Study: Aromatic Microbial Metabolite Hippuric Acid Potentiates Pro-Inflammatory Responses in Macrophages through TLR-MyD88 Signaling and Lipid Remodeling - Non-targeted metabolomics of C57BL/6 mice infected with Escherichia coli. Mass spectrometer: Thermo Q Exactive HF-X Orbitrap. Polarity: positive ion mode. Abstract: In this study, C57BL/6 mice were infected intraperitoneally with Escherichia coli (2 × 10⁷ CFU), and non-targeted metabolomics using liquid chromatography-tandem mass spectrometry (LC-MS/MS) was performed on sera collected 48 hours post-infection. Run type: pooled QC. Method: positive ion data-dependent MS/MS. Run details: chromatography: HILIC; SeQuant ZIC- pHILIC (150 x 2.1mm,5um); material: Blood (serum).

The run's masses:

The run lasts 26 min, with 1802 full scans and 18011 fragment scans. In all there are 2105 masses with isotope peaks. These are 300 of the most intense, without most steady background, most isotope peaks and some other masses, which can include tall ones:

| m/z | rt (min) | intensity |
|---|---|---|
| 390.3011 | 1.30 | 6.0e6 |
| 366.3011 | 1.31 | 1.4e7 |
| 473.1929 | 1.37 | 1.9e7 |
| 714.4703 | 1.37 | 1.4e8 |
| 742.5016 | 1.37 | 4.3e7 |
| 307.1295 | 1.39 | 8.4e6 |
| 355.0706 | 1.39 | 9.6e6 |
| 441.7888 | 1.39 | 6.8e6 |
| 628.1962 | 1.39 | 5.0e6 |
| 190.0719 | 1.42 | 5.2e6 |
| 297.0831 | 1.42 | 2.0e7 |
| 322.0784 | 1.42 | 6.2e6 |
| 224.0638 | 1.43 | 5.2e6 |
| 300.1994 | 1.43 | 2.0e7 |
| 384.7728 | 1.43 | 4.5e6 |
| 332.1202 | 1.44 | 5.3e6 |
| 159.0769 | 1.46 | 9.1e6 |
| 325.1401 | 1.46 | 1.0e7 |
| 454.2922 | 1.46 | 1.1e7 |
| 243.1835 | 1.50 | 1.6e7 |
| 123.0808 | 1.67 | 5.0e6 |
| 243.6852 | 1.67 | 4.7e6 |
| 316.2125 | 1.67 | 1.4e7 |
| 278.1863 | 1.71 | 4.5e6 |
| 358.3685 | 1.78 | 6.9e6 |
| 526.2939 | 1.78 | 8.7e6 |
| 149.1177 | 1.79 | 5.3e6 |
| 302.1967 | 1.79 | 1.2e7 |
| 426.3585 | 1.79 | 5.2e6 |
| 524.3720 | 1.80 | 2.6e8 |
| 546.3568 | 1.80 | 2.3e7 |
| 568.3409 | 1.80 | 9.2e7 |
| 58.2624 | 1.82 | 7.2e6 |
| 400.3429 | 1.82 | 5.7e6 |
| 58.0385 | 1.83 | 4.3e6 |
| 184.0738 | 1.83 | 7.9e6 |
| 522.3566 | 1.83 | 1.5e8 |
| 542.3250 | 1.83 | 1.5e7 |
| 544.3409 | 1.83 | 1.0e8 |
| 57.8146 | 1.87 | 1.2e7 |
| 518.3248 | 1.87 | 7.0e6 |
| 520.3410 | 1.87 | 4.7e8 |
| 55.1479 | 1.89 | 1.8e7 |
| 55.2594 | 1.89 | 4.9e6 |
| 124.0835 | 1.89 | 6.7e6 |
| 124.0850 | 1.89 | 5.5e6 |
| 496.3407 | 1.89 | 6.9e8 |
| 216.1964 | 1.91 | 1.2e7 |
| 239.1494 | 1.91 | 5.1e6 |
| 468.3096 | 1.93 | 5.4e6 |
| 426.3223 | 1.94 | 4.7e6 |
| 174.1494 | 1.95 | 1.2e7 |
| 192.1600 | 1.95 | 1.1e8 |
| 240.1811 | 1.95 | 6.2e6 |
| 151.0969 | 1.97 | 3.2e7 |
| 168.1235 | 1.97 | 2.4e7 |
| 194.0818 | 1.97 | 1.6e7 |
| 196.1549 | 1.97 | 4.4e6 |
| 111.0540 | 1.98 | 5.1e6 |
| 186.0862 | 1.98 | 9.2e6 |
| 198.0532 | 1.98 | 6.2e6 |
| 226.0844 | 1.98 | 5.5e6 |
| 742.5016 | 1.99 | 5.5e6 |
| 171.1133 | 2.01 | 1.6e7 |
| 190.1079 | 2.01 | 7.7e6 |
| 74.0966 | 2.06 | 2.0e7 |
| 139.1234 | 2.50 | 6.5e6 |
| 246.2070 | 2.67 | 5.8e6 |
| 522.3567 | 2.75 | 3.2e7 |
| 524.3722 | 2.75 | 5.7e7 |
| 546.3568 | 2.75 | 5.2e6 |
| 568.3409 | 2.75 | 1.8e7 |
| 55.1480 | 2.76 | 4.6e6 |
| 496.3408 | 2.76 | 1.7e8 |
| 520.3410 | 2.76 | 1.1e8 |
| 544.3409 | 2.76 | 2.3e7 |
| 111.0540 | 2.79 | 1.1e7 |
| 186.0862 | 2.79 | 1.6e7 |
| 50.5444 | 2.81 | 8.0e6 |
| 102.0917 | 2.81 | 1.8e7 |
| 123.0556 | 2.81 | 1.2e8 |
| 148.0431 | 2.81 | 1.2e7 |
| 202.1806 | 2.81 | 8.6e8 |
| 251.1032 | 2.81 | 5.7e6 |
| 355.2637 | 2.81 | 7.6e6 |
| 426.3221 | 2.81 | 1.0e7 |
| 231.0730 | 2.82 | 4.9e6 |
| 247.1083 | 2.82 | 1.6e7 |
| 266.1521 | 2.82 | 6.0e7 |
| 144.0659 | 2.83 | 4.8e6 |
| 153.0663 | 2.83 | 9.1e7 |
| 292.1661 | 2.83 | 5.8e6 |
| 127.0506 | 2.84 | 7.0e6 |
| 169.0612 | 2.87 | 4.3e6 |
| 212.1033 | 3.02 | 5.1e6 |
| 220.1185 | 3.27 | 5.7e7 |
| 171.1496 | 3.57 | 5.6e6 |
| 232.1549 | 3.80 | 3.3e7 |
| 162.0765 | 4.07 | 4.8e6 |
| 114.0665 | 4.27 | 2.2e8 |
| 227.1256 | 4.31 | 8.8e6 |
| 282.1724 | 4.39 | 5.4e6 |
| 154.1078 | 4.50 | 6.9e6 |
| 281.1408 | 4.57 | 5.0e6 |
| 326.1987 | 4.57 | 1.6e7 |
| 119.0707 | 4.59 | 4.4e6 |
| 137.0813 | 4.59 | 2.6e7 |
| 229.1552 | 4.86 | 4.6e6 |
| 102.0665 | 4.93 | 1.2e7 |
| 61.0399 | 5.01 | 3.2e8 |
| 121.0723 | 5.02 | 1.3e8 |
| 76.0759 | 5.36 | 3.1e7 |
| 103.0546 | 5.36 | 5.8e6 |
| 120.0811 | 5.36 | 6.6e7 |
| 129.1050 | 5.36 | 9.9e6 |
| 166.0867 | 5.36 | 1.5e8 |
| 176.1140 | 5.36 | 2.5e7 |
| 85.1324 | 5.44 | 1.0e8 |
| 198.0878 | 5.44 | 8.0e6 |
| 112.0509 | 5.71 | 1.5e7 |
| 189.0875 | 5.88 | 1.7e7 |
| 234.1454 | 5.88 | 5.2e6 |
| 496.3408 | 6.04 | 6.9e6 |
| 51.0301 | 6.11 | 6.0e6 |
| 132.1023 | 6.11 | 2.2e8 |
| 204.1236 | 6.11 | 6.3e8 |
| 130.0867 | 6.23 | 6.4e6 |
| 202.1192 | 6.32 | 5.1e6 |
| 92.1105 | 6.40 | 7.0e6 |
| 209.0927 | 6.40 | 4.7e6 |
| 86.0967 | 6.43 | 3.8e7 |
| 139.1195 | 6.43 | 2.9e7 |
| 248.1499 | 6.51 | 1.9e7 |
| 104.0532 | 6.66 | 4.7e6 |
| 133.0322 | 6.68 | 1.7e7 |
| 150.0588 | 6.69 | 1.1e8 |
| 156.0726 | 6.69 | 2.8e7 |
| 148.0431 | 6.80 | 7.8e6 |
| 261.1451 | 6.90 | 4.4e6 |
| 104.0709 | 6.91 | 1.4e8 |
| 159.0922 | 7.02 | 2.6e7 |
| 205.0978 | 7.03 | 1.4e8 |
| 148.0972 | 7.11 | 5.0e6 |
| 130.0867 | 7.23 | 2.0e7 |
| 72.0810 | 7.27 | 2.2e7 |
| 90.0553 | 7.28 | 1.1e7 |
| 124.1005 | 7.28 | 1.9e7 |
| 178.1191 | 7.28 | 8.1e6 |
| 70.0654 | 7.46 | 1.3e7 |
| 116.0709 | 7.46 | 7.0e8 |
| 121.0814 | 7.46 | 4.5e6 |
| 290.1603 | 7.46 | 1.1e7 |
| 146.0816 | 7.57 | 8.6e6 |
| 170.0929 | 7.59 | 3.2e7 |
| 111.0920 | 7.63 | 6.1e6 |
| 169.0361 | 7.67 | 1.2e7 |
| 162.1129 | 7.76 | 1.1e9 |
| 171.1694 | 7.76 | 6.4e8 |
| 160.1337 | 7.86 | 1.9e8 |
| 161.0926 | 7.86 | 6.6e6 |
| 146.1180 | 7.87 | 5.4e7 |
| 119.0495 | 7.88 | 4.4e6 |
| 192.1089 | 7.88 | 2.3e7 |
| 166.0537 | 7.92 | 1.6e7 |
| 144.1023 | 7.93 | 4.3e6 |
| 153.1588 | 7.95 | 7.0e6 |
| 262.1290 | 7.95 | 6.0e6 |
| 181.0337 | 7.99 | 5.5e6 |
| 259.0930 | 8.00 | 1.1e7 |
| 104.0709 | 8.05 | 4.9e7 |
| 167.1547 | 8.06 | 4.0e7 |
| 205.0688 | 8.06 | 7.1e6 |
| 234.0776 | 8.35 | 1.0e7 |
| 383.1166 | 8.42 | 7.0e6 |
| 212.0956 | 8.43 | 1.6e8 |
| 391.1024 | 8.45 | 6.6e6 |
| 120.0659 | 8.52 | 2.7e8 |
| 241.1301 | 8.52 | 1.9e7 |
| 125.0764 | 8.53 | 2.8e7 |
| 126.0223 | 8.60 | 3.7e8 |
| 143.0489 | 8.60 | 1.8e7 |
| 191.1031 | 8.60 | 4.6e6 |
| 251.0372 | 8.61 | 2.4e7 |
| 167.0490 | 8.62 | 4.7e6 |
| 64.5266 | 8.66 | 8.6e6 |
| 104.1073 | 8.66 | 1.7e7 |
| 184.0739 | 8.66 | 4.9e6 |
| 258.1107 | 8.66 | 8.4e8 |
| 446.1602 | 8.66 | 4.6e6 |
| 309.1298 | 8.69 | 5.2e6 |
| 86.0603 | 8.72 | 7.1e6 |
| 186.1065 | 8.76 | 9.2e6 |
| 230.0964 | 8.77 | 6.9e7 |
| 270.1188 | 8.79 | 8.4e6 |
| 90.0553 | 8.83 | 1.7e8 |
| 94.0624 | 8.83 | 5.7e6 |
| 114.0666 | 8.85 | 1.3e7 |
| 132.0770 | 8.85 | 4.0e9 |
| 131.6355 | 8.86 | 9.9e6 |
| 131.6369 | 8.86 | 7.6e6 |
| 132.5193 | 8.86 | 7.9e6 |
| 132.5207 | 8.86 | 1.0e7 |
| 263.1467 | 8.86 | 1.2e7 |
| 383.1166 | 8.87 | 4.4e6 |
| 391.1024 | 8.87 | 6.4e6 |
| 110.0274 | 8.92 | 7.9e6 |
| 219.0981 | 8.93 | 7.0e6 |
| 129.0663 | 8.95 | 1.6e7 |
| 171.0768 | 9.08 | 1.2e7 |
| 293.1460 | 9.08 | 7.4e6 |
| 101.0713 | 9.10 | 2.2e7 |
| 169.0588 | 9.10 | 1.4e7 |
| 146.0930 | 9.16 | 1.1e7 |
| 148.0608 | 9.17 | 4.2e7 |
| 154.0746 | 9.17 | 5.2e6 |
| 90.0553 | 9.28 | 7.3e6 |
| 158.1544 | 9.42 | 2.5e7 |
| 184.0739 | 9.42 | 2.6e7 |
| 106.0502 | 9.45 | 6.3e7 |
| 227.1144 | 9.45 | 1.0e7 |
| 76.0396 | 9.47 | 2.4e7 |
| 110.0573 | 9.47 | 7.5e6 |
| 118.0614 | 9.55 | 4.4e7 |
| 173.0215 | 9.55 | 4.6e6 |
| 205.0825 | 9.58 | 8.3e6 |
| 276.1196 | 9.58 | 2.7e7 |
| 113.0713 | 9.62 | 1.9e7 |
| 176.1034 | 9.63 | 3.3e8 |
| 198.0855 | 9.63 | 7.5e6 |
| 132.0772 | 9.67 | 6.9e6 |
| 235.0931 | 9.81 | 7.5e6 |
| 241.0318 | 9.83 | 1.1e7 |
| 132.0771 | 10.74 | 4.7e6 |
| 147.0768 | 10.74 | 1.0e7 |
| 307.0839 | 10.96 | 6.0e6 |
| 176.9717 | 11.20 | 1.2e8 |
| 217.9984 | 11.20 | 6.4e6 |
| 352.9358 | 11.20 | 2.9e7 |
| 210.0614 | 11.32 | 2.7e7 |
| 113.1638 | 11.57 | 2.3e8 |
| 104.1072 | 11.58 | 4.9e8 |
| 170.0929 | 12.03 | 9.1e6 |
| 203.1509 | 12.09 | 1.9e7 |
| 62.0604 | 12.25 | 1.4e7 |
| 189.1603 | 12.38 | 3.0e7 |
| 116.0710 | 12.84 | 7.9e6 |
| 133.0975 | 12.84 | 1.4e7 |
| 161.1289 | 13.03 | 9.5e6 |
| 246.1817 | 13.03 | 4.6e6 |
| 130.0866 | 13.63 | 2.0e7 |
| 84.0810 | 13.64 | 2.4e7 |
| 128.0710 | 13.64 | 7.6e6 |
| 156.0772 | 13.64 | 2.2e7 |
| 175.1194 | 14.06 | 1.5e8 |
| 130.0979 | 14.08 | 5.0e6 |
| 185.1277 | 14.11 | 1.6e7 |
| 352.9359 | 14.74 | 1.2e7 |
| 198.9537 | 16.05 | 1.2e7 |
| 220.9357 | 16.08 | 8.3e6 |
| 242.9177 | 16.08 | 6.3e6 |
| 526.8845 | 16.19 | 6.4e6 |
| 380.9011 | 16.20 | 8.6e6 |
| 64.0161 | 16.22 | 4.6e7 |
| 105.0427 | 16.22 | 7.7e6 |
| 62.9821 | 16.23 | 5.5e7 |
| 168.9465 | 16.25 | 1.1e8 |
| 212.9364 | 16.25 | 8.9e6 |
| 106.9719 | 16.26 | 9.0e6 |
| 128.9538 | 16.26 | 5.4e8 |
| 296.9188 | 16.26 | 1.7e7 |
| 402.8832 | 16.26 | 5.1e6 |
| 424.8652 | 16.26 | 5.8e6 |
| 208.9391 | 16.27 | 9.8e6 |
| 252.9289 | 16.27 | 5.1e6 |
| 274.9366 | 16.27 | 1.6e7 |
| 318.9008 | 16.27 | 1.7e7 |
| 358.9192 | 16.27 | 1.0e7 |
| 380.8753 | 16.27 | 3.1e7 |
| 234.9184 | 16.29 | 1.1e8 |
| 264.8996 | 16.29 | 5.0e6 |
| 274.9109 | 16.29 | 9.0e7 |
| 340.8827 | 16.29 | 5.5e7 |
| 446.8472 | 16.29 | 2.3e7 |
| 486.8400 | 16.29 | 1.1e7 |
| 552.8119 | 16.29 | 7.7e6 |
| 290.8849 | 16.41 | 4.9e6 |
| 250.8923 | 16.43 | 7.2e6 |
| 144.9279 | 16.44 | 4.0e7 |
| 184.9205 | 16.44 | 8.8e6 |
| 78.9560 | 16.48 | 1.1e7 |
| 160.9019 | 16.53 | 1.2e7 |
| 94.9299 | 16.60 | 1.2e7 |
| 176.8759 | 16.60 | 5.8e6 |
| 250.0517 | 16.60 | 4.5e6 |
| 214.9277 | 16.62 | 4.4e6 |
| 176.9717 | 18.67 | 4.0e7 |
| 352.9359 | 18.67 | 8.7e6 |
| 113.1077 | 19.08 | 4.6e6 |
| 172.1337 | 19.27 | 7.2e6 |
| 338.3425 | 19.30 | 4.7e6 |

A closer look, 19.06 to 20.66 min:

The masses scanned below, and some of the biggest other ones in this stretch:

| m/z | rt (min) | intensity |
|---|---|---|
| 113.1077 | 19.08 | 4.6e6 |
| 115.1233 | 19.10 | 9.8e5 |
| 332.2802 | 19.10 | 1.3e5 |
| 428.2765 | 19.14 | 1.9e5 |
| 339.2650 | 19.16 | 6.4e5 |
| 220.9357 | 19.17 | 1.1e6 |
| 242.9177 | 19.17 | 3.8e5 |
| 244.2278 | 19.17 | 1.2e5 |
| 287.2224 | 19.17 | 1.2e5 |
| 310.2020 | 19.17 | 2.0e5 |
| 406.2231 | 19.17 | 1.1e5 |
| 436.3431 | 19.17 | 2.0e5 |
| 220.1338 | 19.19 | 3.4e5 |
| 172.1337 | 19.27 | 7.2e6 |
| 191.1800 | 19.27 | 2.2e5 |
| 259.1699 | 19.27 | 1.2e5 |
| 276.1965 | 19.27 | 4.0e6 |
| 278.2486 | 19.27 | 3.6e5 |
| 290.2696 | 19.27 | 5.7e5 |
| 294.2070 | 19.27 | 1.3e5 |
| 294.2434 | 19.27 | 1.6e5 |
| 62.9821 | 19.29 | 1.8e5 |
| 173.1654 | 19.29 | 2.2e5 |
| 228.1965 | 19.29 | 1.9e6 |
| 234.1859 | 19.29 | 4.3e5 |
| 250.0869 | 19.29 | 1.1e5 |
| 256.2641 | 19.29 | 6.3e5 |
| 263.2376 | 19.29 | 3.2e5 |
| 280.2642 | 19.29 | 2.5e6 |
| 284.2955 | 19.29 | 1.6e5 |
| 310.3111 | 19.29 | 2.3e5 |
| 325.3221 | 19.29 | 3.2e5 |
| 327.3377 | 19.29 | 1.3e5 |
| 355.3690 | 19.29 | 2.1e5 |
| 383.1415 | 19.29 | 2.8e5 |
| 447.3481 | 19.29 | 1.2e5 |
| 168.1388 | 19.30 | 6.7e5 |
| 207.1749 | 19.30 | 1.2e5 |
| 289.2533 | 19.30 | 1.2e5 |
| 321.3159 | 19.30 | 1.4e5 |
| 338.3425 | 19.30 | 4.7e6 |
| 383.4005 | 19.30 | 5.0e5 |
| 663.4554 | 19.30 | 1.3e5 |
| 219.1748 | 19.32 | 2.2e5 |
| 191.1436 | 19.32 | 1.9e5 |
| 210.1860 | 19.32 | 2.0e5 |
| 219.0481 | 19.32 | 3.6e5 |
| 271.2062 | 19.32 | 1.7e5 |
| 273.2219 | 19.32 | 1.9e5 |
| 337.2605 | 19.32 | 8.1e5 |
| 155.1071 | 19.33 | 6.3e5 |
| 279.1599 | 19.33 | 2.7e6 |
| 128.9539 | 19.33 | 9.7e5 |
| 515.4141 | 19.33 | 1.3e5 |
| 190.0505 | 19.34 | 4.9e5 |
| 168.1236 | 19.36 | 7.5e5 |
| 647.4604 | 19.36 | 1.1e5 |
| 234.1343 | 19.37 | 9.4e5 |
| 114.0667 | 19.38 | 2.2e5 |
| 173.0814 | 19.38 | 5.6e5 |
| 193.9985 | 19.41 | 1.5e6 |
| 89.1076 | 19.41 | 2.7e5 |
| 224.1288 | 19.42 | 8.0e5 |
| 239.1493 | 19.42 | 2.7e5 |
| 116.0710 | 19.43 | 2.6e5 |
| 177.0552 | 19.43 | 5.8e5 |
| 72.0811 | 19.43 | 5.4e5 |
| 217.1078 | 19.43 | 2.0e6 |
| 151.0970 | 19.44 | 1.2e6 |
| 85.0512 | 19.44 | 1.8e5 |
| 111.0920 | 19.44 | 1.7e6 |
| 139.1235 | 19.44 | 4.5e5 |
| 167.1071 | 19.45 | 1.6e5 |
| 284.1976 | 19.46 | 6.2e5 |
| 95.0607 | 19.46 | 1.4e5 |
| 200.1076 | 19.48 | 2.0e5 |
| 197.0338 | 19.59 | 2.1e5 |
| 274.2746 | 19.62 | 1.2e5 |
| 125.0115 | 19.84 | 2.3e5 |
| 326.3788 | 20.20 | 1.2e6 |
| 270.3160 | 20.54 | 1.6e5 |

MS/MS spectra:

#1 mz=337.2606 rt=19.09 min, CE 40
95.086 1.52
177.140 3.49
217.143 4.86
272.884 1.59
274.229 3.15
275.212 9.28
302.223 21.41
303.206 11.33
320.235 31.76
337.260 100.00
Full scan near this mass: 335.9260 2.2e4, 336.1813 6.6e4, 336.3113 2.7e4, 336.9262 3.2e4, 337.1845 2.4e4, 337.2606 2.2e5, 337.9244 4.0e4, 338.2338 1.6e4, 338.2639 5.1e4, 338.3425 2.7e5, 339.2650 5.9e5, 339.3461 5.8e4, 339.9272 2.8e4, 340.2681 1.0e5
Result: Tentative composition C18H33N4O2+.
Assigned peaks: 95.086 C7H11+ | 177.140 C11H17N2+ (loss of C7H16N2O2) | 274.229 C17H28N3+ (loss of CH5NO2) | 275.212 C17H27N2O+ (loss of CH6N2O) | 302.223 C18H28N3O+ (loss of H2O + NH3) | 320.235 C18H30N3O2+ (loss of NH3) | 337.260 precursor

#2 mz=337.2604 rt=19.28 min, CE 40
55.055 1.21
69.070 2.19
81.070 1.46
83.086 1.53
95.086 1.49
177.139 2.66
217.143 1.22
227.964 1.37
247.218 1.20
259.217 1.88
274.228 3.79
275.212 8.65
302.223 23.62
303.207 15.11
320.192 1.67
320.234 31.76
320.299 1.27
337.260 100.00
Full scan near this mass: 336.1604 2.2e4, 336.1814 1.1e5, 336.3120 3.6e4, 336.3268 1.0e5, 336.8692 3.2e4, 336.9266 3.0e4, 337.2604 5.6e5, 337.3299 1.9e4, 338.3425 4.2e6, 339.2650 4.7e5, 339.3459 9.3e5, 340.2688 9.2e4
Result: Tentative composition C18H33N4O2+.
Assigned peaks: 69.070 C5H9+ | 81.070 C6H9+ | 83.086 C6H11+ | 95.086 C7H11+ | 177.139 C11H17N2+ (loss of C7H16N2O2) | 274.228 C17H28N3+ (loss of CH5NO2) | 275.212 C17H27N2O+ (loss of CH6N2O) | 302.223 C18H28N3O+ (loss of H2O + NH3) | 320.234 C18H30N3O2+ (loss of NH3) | 337.260 precursor

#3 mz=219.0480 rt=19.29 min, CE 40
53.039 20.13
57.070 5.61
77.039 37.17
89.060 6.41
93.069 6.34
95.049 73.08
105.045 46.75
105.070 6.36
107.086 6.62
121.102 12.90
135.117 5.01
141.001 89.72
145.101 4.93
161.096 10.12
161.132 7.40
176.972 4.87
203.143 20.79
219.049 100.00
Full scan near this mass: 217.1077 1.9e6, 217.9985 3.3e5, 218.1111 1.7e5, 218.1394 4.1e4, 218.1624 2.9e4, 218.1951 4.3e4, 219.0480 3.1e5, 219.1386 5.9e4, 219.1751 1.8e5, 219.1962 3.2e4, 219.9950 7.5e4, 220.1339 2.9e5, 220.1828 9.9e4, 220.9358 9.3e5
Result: [M+H]+ of C12H10O2S, probably Diphenylsulfone, O=S(=O)(c1ccccc1)c1ccccc1. The spectrum may be mixed.
Assigned peaks: 53.039 C4H5+ (loss of C8H6O2S) | 77.039 C6H5+ phenyl | 95.049 C6H7O+ (loss of C6H4OS) | 105.070 C8H9+ (loss of C4H2O2S) | 141.001 C6H5O2S+ from *S(=O)(=O)c1ccccc1 | 219.049 precursor
Candidates for C12H10O2S [M+H]+, with the chance of each: Diphenylsulfone, O=S(=O)(c1ccccc1)c1ccccc1: 90% | something else: 10%

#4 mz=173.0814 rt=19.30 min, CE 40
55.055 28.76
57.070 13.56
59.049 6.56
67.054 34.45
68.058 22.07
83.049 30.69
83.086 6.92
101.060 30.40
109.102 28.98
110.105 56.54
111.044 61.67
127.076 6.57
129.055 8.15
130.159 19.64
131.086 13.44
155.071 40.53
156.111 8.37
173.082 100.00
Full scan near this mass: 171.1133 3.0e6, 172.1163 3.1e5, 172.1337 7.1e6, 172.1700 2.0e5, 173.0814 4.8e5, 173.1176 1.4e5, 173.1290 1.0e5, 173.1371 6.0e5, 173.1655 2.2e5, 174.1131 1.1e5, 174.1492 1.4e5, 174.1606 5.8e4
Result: Tentatively 6-(2-hydroxyethoxy)-6-oxohexanoic acid, O=C(O)CCCCC(=O)OCCO (C8H14O5, [M+H-H2O]+). The spectrum may be mixed.
Assigned peaks: 55.055 C4H7+ (loss of C4H6O4) | 57.070 C4H9+ (loss of C4H4O4) | 59.049 C3H7O+ (loss of C5H6O3) | 67.054 C5H7+ (loss of C3H6O4) | 83.049 C5H7O+ (loss of C3H6O3) | 83.086 C6H11+ (loss of C2H2O4) | 101.060 C5H9O2+ (loss of C3H4O2) | 111.044 C6H7O2+ (loss of C2H6O2) | 127.076 C7H11O2+ (loss of CH2O2) | 129.055 C6H9O3+ (loss of C2H4O) | 155.071 C8H11O3+ (loss of H2O) | 173.082 precursor
Candidates for C8H14O5 [M+H-H2O]+, with the chance of each: 6-(2-hydroxyethoxy)-6-oxohexanoic acid, O=C(O)CCCCC(=O)OCCO: 65% | something else: 35%

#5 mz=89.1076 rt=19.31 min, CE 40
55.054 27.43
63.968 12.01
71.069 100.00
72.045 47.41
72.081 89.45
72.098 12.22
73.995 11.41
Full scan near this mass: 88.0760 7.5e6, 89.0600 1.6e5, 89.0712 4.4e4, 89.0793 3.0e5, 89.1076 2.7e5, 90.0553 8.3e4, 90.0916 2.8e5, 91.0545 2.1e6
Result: Tentative composition C4H13N2+. The spectrum may be mixed.

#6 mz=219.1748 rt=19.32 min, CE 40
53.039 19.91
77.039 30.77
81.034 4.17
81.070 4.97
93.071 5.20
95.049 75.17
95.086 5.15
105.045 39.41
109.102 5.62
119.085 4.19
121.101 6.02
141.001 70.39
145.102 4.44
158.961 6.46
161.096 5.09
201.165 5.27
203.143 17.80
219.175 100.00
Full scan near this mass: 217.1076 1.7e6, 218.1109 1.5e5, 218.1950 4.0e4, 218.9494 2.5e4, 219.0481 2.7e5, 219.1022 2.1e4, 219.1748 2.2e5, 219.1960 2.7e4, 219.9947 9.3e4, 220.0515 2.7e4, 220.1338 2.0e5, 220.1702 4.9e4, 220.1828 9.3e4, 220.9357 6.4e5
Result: Ion formula C15H23O+; adduct and structure open.
Assigned peaks: 53.039 C4H5+ (loss of C11H18O) | 77.039 C6H5+ (loss of C9H18O) | 81.034 C5H5O+ (loss of C10H18) | 81.070 C6H9+ (loss of C9H14O) | 93.071 C7H9+ (loss of C8H14O) | 95.049 C6H7O+ (loss of C9H16) | 95.086 C7H11+ (loss of C8H12O) | 109.102 C8H13+ (loss of C7H10O) | 119.085 C9H11+ (loss of C6H12O) | 121.101 C9H13+ (loss of C6H10O) | 145.102 C11H13+ (loss of C4H10O) | 161.096 C11H13O+ (loss of C4H10) | 201.165 C15H21+ (loss of H2O) | 203.143 C14H19O+ (loss of CH4) | 219.175 precursor

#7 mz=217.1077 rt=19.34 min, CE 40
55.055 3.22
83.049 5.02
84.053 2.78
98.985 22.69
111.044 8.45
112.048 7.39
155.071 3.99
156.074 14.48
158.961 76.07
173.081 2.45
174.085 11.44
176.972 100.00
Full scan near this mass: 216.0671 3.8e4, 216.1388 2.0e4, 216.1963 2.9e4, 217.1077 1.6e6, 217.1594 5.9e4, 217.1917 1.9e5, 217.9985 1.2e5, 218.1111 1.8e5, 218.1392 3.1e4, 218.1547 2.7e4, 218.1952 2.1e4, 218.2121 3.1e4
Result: Tentative composition C10H17O5+. This ion alone may not settle the call. Some main peaks are unassigned, so the spectrum may be mixed.

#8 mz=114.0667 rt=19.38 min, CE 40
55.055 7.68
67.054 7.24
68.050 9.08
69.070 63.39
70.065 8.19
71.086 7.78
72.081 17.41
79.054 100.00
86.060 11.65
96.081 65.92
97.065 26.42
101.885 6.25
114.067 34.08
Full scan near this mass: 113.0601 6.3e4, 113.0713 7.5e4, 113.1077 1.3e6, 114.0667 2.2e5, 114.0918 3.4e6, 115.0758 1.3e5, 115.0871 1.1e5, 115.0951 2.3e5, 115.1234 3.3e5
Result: Tentative composition C4H8N3O+. This spectrum alone may not be enough to confirm it. The spectrum may be mixed.

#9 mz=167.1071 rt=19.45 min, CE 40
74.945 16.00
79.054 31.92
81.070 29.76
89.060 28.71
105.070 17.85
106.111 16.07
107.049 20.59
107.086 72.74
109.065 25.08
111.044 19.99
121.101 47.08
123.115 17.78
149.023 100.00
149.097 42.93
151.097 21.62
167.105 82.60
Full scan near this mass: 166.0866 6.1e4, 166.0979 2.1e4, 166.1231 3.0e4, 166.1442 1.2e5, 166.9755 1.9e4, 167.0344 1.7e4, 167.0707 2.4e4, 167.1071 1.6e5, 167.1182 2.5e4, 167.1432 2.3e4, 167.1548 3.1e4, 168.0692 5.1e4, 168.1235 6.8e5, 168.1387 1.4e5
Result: Losses from the precursor: H2O to 149.097, CH2O2 to 121.101, C2H4O2 to 107.086, C6H6 to 89.060. By mass alone: 149.097 C10H13O+, 111.044 C6H7O2+, 109.065 C7H9O+, 107.086 C8H11+, 89.060 C4H9O2+, 81.070 C6H9+, 79.054 C6H7+. Commonly read as 89.060 (polyethylene glycol unit), though other structures fit.

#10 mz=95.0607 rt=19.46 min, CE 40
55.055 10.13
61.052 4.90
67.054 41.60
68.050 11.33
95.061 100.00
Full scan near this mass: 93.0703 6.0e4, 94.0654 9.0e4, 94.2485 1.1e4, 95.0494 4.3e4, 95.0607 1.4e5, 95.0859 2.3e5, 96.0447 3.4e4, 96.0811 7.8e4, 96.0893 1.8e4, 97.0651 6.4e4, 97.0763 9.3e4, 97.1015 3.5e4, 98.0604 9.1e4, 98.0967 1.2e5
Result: Likely formula C5H6N2 ([M+H]+, ion C5H7N2+). The spectrum may be mixed.

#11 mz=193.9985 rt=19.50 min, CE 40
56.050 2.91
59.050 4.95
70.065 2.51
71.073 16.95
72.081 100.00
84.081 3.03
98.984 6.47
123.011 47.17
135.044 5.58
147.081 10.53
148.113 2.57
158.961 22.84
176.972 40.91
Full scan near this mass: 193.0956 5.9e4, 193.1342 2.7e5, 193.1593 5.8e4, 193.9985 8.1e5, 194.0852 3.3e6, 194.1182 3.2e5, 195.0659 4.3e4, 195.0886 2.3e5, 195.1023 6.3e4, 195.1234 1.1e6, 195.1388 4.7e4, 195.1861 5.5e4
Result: Likely formula CH6O6P2 ([M+NH4]+, ion CH10NO6P2+). The spectrum may be mixed.

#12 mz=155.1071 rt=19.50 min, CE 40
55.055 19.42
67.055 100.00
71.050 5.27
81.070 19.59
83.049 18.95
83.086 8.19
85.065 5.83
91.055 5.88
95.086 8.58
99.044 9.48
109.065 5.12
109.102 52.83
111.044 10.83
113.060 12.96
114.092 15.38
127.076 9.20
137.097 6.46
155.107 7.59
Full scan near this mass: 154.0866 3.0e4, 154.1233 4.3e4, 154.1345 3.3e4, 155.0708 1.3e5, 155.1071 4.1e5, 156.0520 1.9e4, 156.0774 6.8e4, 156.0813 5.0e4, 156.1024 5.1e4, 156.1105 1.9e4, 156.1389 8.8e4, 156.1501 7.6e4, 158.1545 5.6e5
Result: Likely formula C9H14O2 ([M+H]+, ion C9H15O2+).
Assigned peaks: 55.055 C4H7+ (loss of C5H8O2) | 67.055 C5H7+ (loss of C4H8O2) | 71.050 C4H7O+ (loss of C5H8O) | 81.070 C6H9+ (loss of C3H6O2) | 83.049 C5H7O+ (loss of C4H8O) | 83.086 C6H11+ (loss of C3H4O2) | 85.065 C5H9O+ (loss of C4H6O) | 91.055 C7H7+ | 95.086 C7H11+ (loss of C2H4O2) | 99.044 C5H7O2+ (loss of C4H8) | 109.065 C7H9O+ (loss of C2H6O) | 109.102 C8H13+ (loss of CH2O2) | 111.044 C6H7O2+ (loss of C3H8) | 113.060 C6H9O2+ (loss of C3H6) | 127.076 C7H11O2+ (loss of C2H4) | 137.097 C9H13O+ (loss of H2O) | 155.107 precursor

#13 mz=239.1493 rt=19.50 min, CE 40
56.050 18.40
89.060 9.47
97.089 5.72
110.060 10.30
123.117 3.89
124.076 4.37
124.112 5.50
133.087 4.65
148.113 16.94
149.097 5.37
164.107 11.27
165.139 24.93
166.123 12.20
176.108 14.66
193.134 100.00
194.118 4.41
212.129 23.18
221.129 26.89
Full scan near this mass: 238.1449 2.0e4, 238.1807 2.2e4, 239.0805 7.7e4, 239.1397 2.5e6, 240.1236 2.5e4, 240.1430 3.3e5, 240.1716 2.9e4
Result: By mass alone: 166.123 C10H16NO+, 165.139 C10H17N2+, 164.107 C10H14NO+, 124.112 C8H14N+, 110.060 C6H8NO+, 89.060 C4H9O2+, 56.050 C3H6N+. The spectrum may be mixed.

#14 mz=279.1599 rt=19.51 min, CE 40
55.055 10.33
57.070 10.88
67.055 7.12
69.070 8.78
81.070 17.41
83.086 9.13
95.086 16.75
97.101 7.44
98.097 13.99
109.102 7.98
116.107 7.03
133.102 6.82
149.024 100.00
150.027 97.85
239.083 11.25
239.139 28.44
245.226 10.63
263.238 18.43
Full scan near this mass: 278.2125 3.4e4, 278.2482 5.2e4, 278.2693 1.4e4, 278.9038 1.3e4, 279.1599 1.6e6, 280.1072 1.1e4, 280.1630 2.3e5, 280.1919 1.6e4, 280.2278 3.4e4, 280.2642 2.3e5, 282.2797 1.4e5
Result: [M+H]+ of C16H22O4; a weak lead is Dibutyl phthalate, CCCCOC(=O)c1ccccc1C(=O)OCCCC or something close to it. Some main peaks are unassigned, so the spectrum may be mixed.

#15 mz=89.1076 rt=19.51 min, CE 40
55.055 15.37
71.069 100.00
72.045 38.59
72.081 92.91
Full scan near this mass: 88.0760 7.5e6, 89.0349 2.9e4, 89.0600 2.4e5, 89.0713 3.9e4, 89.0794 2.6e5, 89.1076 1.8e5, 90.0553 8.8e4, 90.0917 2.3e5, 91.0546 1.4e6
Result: Likely formula C4H12N2 ([M+H]+, ion C4H13N2+). The spectrum may be mixed.

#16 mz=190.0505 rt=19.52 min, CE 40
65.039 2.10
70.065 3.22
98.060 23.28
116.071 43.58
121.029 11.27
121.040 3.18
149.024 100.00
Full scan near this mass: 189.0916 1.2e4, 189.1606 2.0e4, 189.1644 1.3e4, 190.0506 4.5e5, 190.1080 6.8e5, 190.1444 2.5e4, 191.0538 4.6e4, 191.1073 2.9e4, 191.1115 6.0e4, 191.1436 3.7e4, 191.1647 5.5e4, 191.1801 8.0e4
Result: Tentative composition C10H8NO3+. The spectrum may be mixed.
Assigned peaks: 121.029 C7H5O2+ (loss of C3H3NO) | 149.024 C8H5O3+ (loss of C2H3N)

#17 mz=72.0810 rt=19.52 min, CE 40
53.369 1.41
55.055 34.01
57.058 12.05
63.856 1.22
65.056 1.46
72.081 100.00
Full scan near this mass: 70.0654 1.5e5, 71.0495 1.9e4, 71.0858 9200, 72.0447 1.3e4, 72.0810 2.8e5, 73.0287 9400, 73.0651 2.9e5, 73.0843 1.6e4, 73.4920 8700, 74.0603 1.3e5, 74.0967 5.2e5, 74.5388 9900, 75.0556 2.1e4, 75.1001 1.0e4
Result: Ion formula C4H10N+; adduct and structure open.
Assigned peaks: 55.055 C4H7+ (loss of NH3) | 72.081 precursor

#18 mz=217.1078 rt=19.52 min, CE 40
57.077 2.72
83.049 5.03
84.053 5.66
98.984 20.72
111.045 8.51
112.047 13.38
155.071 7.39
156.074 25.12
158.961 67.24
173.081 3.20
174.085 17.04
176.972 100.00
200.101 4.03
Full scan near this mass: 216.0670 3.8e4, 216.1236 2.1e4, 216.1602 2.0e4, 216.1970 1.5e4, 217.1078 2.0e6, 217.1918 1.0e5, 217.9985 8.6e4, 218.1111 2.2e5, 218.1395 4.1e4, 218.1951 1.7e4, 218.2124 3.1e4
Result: Tentative composition C10H17O5+. This ion alone may not settle the call. Some main peaks are unassigned, so the spectrum may be mixed.

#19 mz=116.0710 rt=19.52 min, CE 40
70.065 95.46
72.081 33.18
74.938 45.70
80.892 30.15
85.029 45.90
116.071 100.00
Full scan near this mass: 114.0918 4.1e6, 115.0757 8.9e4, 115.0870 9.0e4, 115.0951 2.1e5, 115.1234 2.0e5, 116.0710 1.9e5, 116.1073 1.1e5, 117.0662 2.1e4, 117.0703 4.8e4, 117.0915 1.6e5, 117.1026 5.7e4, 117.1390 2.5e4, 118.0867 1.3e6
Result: Likely formula C5H9NO2 ([M+H]+, ion C5H10NO2+). Class: Carboxylic acids and derivatives.
Assigned peaks: 70.065 C4H8N+ (loss of CH2O2) | 72.081 C4H10N+ (loss of CO2) | 85.029 C4H5O2+ (loss of CH5N) | 116.071 precursor
Candidates for C5H9NO2 [M+H]+, with the chance of each: Proline, O=C(O)C1CCCN1: 36% | Allylglycine, C=CCC(N)C(=O)O: 4% | something else: 60%

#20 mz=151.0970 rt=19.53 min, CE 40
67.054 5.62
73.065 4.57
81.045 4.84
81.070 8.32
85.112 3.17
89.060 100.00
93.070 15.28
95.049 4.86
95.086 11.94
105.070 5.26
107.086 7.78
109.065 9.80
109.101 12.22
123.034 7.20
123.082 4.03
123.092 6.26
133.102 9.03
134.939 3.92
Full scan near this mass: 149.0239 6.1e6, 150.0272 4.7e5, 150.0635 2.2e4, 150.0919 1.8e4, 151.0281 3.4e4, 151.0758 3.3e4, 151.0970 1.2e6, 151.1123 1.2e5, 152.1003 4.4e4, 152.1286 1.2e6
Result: [M+H]+ of C6H14O4; a weak lead is Triethylene glycol, OCCOCCOCCO or something close to it.
Assigned peaks: 67.054 C5H7+ | 73.065 C4H9O+ (loss of C2H6O3) | 89.060 C4H9O2+ (loss of C2H6O2)
Candidates for C6H14O4 [M+H]+, with the chance of each: Triethylene glycol, OCCOCCOCCO: 46% | something else: 54%

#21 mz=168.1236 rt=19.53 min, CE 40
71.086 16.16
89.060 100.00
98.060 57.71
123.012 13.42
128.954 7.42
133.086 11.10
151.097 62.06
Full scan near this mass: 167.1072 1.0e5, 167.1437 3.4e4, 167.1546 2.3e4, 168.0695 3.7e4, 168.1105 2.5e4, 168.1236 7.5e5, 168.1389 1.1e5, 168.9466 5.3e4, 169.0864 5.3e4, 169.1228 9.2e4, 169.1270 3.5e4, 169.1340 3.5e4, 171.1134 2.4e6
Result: Ion formula C6H18NO4+; adduct and structure open.
Assigned peaks: 71.086 C5H11+ | 89.060 C4H9O2+ | 133.086 C6H13O3+ (loss of H2O + NH3) | 151.097 C6H15O4+ (loss of NH3)

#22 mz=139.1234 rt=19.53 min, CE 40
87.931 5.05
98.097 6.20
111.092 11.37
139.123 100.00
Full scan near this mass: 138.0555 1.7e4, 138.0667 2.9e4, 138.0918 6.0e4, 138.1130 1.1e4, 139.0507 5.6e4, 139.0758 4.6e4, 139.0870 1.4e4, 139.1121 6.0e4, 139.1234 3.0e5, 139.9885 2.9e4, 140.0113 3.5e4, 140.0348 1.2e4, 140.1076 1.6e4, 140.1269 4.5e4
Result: Ion formula C8H15N2+; adduct and structure open.
Assigned peaks: 98.097 C6H12N+ (loss of C2H3N) | 111.092 C6H11N2+ (loss of C2H4) | 139.123 precursor

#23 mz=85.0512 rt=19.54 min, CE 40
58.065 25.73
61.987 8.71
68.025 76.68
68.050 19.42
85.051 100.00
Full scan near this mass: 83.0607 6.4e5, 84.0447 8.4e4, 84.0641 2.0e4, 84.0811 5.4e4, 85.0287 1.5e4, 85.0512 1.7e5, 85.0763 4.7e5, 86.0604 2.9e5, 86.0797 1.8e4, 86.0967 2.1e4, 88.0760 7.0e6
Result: Likely formula C2H4N4 ([M+H]+, ion C2H5N4+).
Candidates for C2H4N4 [M+H]+, with the chance of each: Cyanoguanidine, N#CNC(=N)N: 16% | Amitrole, Nc1ncn[nH]1: 4% | something else: 80%

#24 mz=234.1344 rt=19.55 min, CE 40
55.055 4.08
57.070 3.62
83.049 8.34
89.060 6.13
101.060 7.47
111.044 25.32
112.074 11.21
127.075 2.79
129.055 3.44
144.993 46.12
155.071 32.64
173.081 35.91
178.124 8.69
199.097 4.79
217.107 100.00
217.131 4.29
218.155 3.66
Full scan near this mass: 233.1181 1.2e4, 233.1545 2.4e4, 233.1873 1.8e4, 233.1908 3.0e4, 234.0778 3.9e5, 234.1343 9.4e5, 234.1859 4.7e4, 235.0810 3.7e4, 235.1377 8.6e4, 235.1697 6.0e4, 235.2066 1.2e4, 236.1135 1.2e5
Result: Ion formula C10H20NO5+; adduct and structure open.
Assigned peaks: 55.055 C4H7+ (loss of C6H13NO5) | 83.049 C5H7O+ (loss of C5H13NO4) | 89.060 C4H9O2+ (loss of C6H11NO3) | 101.060 C5H9O2+ (loss of C5H11NO3) | 111.044 C6H7O2+ | 155.071 C8H11O3+ | 173.081 C8H13O4+ (loss of C2H7NO) | 199.097 C10H15O4+ (loss of H2O + NH3) | 217.107 C10H17O5+ (loss of NH3)

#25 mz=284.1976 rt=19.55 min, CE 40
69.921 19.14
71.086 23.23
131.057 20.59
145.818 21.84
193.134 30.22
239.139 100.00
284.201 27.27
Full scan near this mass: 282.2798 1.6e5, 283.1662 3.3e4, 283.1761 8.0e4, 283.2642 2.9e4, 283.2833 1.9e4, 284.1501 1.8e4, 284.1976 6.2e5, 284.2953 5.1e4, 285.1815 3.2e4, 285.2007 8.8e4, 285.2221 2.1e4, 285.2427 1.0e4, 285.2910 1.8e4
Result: Losses from the precursor: C2H7N to 239.139, C3H9NO2 to 193.134. Formula candidates: C14H26N3O3+, score 0.55. Top candidate: [M+H]+ of C14H25N3O3. Under C14H26N3O3+: assigned ions: 239.139 C12H19N2O3+, 193.134 C11H17N2O+, 71.086 C5H11+.

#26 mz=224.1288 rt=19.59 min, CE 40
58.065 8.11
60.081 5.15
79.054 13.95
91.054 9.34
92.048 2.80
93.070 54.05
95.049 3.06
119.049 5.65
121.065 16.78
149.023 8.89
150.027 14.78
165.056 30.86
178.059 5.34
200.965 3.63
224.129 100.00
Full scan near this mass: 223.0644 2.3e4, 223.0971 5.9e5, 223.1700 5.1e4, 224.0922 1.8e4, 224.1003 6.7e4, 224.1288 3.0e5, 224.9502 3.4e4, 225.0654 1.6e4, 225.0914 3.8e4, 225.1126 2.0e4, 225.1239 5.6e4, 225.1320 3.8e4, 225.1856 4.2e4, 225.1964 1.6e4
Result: Ion formula C12H18NO3+; adduct and structure open.
Assigned peaks: 58.065 C3H8N+ (loss of C9H10O3) | 60.081 C3H10N+ (loss of C9H8O3) | 79.054 C6H7+ (loss of C6H11NO3) | 91.054 C7H7+ (loss of C5H11NO3) | 93.070 C7H9+ (loss of C5H9NO3) | 95.049 C6H7O+ (loss of C6H11NO2) | 119.049 C8H7O+ (loss of C4H11NO2) | 121.065 C8H9O+ (loss of C4H9NO2) | 165.056 C9H9O3+ (loss of C3H9N) | 224.129 precursor

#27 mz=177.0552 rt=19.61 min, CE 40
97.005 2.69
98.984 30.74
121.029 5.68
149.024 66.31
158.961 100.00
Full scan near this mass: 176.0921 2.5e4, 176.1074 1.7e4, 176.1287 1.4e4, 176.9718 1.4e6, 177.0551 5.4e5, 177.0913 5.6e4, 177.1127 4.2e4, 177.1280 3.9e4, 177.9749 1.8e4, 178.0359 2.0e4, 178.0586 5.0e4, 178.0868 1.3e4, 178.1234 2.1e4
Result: Reads as calcium adduct ion (CaC4H13N2O3+). The spectrum may be mixed.

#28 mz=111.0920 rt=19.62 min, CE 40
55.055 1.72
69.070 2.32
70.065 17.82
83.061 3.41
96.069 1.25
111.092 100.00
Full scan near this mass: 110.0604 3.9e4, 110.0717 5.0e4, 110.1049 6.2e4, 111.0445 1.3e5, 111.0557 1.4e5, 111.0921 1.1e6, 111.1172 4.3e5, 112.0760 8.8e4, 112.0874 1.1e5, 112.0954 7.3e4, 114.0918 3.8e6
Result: Ion formula C6H11N2+; adduct and structure open.
Assigned peaks: 55.055 C4H7+ (loss of C2H4N2) | 69.070 C5H9+ (loss of CH2N2) | 70.065 C4H8N+ (loss of C2H3N) | 83.061 C4H7N2+ (loss of C2H4) | 111.092 precursor

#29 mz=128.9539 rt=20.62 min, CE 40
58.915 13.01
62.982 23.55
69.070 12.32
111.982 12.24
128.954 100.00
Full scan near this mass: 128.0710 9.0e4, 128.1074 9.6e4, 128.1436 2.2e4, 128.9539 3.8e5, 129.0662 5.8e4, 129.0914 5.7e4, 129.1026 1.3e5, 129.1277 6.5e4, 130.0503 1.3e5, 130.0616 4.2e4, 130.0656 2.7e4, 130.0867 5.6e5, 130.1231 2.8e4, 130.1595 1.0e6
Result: Likely inorganic or metal-containing ion.

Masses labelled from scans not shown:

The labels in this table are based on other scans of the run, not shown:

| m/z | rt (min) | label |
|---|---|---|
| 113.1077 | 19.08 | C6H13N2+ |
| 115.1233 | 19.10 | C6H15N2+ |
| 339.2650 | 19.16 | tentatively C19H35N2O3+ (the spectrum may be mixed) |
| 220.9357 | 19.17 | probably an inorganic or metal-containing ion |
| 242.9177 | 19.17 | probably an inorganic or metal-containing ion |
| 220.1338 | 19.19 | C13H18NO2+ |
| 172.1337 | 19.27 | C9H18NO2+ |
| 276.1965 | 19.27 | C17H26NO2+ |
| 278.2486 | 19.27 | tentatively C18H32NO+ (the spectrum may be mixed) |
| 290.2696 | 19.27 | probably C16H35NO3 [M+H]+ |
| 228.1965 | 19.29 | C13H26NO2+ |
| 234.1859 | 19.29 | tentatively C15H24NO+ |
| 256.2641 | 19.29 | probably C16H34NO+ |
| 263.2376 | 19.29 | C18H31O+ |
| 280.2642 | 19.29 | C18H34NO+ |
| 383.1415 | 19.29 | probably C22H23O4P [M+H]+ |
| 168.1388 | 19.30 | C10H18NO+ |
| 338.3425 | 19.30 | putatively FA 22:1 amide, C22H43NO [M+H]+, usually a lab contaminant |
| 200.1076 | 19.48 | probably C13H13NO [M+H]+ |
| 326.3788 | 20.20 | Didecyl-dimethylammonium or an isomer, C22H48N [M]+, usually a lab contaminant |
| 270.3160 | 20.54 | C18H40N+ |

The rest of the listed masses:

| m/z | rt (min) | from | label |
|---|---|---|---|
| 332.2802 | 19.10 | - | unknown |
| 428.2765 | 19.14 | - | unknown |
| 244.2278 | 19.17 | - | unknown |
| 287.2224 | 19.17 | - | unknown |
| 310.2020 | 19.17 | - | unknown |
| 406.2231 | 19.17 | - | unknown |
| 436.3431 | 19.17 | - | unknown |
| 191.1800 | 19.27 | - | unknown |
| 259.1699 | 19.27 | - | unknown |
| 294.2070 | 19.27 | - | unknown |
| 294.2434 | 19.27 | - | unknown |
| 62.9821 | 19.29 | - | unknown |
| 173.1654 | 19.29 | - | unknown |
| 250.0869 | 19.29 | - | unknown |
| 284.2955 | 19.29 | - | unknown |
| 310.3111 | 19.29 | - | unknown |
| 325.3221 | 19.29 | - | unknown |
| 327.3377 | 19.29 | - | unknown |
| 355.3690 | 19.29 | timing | probably [M+NH4]+ of the molecule that gives 338.3425 (putatively FA 22:1 amide), usually a lab contaminant |
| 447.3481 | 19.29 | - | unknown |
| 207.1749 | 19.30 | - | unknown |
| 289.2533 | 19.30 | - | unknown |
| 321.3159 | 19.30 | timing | probably [M+H-NH3]+ of the molecule that gives 338.3425 (putatively FA 22:1 amide), usually a lab contaminant |
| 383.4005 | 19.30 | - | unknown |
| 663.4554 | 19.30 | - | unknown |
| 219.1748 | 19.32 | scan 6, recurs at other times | C15H23O+ (perhaps background, or a peak's tail) |
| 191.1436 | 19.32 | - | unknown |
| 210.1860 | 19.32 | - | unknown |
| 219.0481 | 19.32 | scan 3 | likely Diphenylsulfone, C12H10O2S [M+H]+ (the spectrum may be mixed), usually a lab contaminant |
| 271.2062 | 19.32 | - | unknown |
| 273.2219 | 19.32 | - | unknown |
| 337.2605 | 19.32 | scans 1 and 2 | tentatively C18H33N4O2+ |
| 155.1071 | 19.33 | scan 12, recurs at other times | probably C9H14O2 [M+H]+ (perhaps background, or a peak's tail) |
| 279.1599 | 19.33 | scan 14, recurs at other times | tentatively Dibutyl phthalate or an isomer, C16H22O4 [M+H]+ (the spectrum may be mixed), usually a lab contaminant (perhaps background, or a peak's tail) |
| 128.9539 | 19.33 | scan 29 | probably an inorganic or metal-containing ion |
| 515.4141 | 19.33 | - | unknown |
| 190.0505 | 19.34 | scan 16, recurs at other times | tentatively C10H8NO3+ (the spectrum may be mixed) (perhaps background, or a peak's tail) |
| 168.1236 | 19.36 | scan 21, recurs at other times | C6H18NO4+ (perhaps background, or a peak's tail) |
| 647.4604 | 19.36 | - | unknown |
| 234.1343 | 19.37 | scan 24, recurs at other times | C10H20NO5+ (perhaps background, or a peak's tail) |
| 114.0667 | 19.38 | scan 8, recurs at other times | tentatively C4H8N3O+ (the spectrum may be mixed) (perhaps background, or a peak's tail) |
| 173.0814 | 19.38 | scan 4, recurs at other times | tentatively 6-(2-hydroxyethoxy)-6-oxohexanoic acid, C8H14O5 [M+H-H2O]+ (the spectrum may be mixed), usually a lab contaminant (perhaps background, or a peak's tail) |
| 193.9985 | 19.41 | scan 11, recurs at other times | probably CH6O6P2 [M+NH4]+ (the spectrum may be mixed) (perhaps background, or a peak's tail) |
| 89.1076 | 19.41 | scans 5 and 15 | probably C4H12N2 [M+H]+ (the spectrum may be mixed) |
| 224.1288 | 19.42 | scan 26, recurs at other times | C12H18NO3+ (perhaps background, or a peak's tail) |
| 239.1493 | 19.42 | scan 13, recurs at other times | unknown (perhaps background, or a peak's tail) |
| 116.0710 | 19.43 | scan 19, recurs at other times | probably C5H9NO2 [M+H]+ (perhaps background, or a peak's tail) |
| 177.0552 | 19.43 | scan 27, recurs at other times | probably a calcium adduct ion (perhaps background, or a peak's tail) |
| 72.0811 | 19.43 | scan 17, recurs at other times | C4H10N+ (perhaps background, or a peak's tail) |
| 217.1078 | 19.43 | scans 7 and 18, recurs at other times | tentatively C10H17O5+ (the spectrum may be mixed) (perhaps background, or a peak's tail) |
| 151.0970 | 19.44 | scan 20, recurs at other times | tentatively Triethylene glycol or an isomer, C6H14O4 [M+H]+, usually a lab contaminant (perhaps background, or a peak's tail) |
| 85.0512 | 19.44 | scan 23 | probably C2H4N4 [M+H]+ |
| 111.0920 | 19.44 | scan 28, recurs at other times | C6H11N2+ (perhaps background, or a peak's tail) |
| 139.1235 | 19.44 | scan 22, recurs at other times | C8H15N2+ (perhaps background, or a peak's tail) |
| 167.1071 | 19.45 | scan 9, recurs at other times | unknown (perhaps background, or a peak's tail) |
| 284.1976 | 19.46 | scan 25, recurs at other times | unknown (perhaps background, or a peak's tail) |
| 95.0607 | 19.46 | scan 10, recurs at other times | probably C5H6N2 [M+H]+ (the spectrum may be mixed) (perhaps background, or a peak's tail) |
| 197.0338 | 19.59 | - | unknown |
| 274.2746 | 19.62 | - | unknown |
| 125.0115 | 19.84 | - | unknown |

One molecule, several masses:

- At 19.30 min, 3 masses probably come from one molecule, putatively FA 22:1 amide (C22H43NO), usually a lab contaminant: 338.3425 [M+H]+, 355.3690 [M+NH4]+ and 321.3159 [M+H-NH3]+.